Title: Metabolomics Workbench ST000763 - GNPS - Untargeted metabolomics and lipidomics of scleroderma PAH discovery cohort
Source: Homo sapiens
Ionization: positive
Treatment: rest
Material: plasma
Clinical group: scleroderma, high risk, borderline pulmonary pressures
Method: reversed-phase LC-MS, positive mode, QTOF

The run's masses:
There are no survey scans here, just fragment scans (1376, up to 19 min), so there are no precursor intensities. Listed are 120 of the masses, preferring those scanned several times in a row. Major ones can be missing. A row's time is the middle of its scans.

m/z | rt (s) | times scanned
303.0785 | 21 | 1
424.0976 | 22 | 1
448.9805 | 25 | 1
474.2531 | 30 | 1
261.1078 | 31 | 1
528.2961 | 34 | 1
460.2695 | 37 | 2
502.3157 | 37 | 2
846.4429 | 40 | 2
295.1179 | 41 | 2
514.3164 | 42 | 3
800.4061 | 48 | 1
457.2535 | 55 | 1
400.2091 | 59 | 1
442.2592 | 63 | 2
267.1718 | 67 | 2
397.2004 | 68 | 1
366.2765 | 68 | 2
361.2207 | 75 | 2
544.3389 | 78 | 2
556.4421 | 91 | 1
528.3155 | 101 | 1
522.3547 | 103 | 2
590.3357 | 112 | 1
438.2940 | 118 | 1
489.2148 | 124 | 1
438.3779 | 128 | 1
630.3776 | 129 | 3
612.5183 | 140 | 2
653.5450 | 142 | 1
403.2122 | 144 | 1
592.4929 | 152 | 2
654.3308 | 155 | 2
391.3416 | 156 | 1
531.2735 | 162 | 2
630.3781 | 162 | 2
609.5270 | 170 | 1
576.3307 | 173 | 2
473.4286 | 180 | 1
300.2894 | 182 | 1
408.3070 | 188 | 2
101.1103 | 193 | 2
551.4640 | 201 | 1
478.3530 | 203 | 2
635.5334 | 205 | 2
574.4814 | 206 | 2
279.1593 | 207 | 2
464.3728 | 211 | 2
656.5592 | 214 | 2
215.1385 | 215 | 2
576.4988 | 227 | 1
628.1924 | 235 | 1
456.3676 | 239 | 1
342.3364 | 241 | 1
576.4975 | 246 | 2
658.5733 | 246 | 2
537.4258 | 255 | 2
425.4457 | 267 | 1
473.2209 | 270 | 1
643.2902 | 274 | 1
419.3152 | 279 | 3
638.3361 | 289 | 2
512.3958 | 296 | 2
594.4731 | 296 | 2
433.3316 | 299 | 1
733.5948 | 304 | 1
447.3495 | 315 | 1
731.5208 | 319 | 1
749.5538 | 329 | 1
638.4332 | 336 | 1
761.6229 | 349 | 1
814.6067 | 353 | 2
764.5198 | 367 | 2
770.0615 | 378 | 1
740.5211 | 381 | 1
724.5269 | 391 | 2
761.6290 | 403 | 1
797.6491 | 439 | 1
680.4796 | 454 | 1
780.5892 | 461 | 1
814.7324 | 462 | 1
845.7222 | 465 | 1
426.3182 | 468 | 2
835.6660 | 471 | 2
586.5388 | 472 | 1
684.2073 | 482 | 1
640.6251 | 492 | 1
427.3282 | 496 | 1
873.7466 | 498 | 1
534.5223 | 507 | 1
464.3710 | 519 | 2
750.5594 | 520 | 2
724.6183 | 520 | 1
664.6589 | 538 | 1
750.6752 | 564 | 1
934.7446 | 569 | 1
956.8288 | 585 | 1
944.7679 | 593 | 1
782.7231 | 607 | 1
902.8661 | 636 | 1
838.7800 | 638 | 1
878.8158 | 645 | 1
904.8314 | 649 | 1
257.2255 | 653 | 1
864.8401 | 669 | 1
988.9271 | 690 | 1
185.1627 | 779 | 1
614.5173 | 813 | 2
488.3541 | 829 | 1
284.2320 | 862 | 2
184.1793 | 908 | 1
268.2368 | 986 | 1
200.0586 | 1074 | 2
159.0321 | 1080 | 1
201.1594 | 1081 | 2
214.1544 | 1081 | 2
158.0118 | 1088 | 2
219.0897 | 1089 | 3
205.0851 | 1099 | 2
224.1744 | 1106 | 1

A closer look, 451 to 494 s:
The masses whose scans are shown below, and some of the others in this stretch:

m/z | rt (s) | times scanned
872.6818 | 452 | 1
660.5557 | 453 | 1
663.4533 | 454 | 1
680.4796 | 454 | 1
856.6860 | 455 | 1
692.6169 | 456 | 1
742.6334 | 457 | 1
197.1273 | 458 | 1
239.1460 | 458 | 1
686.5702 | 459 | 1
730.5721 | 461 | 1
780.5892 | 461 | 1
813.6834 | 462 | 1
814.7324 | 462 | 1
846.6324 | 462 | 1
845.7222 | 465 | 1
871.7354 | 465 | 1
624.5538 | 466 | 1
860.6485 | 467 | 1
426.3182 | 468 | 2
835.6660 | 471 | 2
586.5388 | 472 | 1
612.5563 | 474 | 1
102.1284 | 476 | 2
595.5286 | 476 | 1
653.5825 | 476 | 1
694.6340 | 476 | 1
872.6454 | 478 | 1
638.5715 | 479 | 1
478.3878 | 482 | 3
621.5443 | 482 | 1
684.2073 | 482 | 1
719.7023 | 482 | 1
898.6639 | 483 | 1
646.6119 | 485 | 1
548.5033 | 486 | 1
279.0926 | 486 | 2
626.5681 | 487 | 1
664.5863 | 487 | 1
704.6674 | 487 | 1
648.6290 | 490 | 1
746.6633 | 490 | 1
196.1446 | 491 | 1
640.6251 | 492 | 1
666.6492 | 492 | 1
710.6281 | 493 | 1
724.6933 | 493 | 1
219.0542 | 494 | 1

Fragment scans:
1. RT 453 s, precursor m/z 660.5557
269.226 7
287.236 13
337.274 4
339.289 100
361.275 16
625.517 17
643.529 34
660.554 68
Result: Lipid: DG 18:1_20:4 (C41H70O5, [M+NH4]+).
Fragment ions: 269.226 C20H29+; 287.236 C20H31O+; 337.274 C21H37O3+; 339.289 C21H39O3+; 361.275 C23H37O3+; 625.517 C41H69O4+; 643.529 C41H71O5+; 660.554 precursor

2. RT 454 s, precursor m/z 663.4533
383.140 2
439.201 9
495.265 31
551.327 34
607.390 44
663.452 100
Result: [M+H]+ of Tris(2,4-di-tert-butylphenyl)phosphate (C42H63O4P); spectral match. c1(C(C)(C)C)ccc(OP(=O)(Oc2ccc(C(C)(C)C)cc2C(C)(C)C)Oc2ccc(C(C)(C)C)cc2C(C)(C)C)c(C(C)(C)C)c1.
Fragment ions: 383.140 C22H24O4P+; 439.201 C26H32O4P+; 495.265 C30H40O4P+; 551.327 C34H48O4P+; 607.390 C38H56O4P+; 663.452 precursor

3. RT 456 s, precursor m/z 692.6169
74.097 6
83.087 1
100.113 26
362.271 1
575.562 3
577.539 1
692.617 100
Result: Ion C43H82NO5+, likely [M+H]+ of C43H81NO5; structure open.
Fragment ions: 74.097 C4H12N+; 100.113 C6H14N+; 692.617 precursor

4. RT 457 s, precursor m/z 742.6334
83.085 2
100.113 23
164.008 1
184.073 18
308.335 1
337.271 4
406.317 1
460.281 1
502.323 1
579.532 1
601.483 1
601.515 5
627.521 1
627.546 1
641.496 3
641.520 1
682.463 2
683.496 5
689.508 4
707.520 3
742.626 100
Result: By mass alone: 100.113 C6H14N+, 83.085 C6H11+.

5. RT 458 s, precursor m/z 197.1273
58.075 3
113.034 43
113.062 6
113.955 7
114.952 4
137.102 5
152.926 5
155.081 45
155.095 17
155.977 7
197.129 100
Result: Ion C10H17N2O2+, likely [M+H]+ of C10H16N2O2; structure open. This scan alone may not settle the call.
Fragment ions: 113.034 C4H5N2O2+; 155.081 C7H11N2O2+; 197.129 precursor

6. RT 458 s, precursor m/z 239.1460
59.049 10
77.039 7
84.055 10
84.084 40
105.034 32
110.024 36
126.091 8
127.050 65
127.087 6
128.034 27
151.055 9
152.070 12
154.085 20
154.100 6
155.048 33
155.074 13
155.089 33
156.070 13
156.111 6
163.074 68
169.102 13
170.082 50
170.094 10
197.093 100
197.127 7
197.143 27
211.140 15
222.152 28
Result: By mass alone: 77.039 C6H5+, 59.049 C3H7O+.

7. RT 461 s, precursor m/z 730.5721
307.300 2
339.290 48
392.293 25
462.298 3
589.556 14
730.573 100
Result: Appears at about the same time as scan 3, and together they fit one molecule, C43H81NO5, as [M+H]+ there and [M+K]+ here. Without that clue: Tentatively the lipid PE O-36:2 (C41H80NO7P, [M+H]+).
Fragment ions: 307.300 C21H39O+; 339.290 C21H39O3+; 462.298 C23H45NO6P+; 589.556 C39H73O3+; 730.573 precursor

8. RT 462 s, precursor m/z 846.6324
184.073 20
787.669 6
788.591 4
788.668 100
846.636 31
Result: Best ion formula, uncertain: C48H90NNaO7P+. This scan alone may not settle the call. Some main peaks are unassigned, so the spectrum may be mixed.

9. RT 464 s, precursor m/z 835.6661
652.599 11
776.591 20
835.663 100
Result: [M+Na]+ of SM 42:2;O2, C47H93N2O6P.
Fragment ions: 776.591 C44H84NNaO6P+; 835.663 precursor

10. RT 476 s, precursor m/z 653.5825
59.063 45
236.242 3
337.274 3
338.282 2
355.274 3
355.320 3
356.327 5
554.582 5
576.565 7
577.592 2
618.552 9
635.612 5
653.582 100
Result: Best ion formula, uncertain: C39H77N2O5+. This scan alone may not settle the call.

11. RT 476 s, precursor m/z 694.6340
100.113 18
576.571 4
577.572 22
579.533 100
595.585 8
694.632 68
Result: Best ion formula, uncertain: C43H84NO5+.
Fragment ions: 576.571 C38H74NO2+; 577.572 C42H73+; 579.533 C37H71O4+; 595.585 C42H75O+; 694.632 precursor

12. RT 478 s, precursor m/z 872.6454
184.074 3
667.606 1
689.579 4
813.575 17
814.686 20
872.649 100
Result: Ion formula C50H92NNaO7P+; adduct and structure open. Likely class: Glycerophospholipids.
Fragment ions: 813.575 C47H83NaO7P+; 872.649 precursor

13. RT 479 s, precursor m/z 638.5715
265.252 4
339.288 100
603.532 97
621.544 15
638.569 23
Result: Lipid: DG 18:1_18:1 (C39H72O5, [M+NH4]+). Double-bond positions are not determined.
Fragment ions: 265.252 C18H33O+; 339.288 C21H39O3+; 603.532 C39H71O4+; 621.544 C39H73O5+; 638.569 precursor

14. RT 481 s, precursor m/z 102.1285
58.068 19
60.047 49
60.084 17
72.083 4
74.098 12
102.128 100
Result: Best ion formula, uncertain: C6H16N+.

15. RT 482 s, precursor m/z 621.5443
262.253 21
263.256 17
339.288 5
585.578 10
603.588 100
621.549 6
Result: Comes out with scan 13, and together they fit one molecule, C39H72O5, as [M+NH4]+ there and [M+H]+ here. That would make the ion C39H73O5+.

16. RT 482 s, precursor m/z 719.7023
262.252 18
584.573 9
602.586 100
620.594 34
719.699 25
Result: Tentative formulas, best first: C46H91N2O3+ 0.68. Top candidate: [M+H]+ of C46H90N2O3. If C46H91N2O3+: fragments: 620.594 C40H78NO3+, 602.586 C40H76NO2+, 262.252 C18H32N+.

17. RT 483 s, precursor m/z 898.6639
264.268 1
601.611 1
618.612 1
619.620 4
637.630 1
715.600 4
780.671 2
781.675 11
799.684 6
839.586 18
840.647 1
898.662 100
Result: Best ion formula, uncertain: C52H94NNaO7P+. This scan alone may not settle the call.

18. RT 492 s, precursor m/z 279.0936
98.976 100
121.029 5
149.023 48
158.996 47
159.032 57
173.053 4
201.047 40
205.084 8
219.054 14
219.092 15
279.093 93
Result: Ion formula C18H16OP+; adduct and structure open. Some main peaks are unassigned, so the spectrum may be mixed.

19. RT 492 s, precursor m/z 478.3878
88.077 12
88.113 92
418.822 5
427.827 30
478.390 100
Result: Best ion formula, uncertain: C29H52NO4+. This scan alone may not settle the call.

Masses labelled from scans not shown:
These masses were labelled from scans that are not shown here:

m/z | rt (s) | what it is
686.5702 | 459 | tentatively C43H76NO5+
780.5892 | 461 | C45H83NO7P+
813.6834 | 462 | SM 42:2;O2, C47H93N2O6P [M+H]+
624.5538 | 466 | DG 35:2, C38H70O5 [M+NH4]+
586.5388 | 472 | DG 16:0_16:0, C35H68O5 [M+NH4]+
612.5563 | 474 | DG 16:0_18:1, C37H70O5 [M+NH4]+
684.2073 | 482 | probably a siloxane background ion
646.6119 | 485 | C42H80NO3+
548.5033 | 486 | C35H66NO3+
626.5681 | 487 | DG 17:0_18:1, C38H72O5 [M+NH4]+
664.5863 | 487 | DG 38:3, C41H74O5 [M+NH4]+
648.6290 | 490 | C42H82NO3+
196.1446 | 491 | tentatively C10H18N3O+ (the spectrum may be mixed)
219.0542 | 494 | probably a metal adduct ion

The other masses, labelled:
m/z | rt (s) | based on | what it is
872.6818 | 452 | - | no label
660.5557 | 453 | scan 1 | DG 18:1_20:4, C41H70O5 [M+NH4]+
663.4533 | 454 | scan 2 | putatively Tris(2,4-di-tert-butylphenyl)phosphate, C42H63O4P [M+H]+, usually a lab contaminant
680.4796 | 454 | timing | probably [M+NH4]+ of the molecule that gives 663.4533 (putatively Tris(2,4-di-tert-butylphenyl)phosphate), usually a lab contaminant
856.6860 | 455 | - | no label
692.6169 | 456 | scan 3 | probably C43H81NO5 [M+H]+
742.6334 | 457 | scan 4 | no label
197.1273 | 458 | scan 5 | probably C10H16N2O2 [M+H]+
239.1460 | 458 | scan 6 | no label
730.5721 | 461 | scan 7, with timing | tentatively PE O-36:2, C41H80NO7P [M+H]+, though it may just be [M+K]+ of the molecule that gives 692.6169 (C43H81NO5)
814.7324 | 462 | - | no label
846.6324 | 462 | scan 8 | tentatively C48H90NNaO7P+ (the spectrum may be mixed)
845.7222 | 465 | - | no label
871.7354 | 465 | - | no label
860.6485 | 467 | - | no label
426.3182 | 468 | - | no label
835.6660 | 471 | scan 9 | SM 42:2;O2, C47H93N2O6P [M+Na]+
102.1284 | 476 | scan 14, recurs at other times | tentatively C6H16N+ (perhaps background, or a peak's tail)
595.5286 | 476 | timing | probably [M+H]+ of the molecule that gives 612.5563 (DG 16:0_18:1)
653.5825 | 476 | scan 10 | tentatively C39H77N2O5+
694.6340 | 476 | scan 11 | tentatively C43H84NO5+
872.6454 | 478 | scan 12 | C50H92NNaO7P+
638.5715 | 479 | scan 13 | DG 18:1_18:1, C39H72O5 [M+NH4]+
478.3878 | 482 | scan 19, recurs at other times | tentatively C29H52NO4+ (perhaps background, or a peak's tail)
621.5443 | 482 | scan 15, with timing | probably [M+H]+ of the molecule that gives 638.5715 (DG 18:1_18:1)
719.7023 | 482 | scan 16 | no label
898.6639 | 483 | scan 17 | tentatively C52H94NNaO7P+
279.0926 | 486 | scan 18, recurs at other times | probably C18H16OP+ (the spectrum may be mixed) (perhaps background, or a peak's tail)
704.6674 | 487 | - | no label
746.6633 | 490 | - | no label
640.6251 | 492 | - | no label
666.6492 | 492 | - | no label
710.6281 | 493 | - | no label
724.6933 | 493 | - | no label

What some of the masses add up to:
- At 454 s, 2 masses probably come from one molecule, putatively Tris(2,4-di-tert-butylphenyl)phosphate (C42H63O4P), usually a lab contaminant: 663.4533 [M+H]+ and 680.4796 [M+NH4]+.
- At 474 s, 2 masses probably come from one molecule, DG 16:0_18:1 (C37H70O5): 612.5563 [M+NH4]+ and 595.5286 [M+H]+.
- At 479 s, 2 masses probably come from one molecule, DG 18:1_18:1 (C39H72O5): 638.5715 [M+NH4]+ and 621.5443 [M+H]+.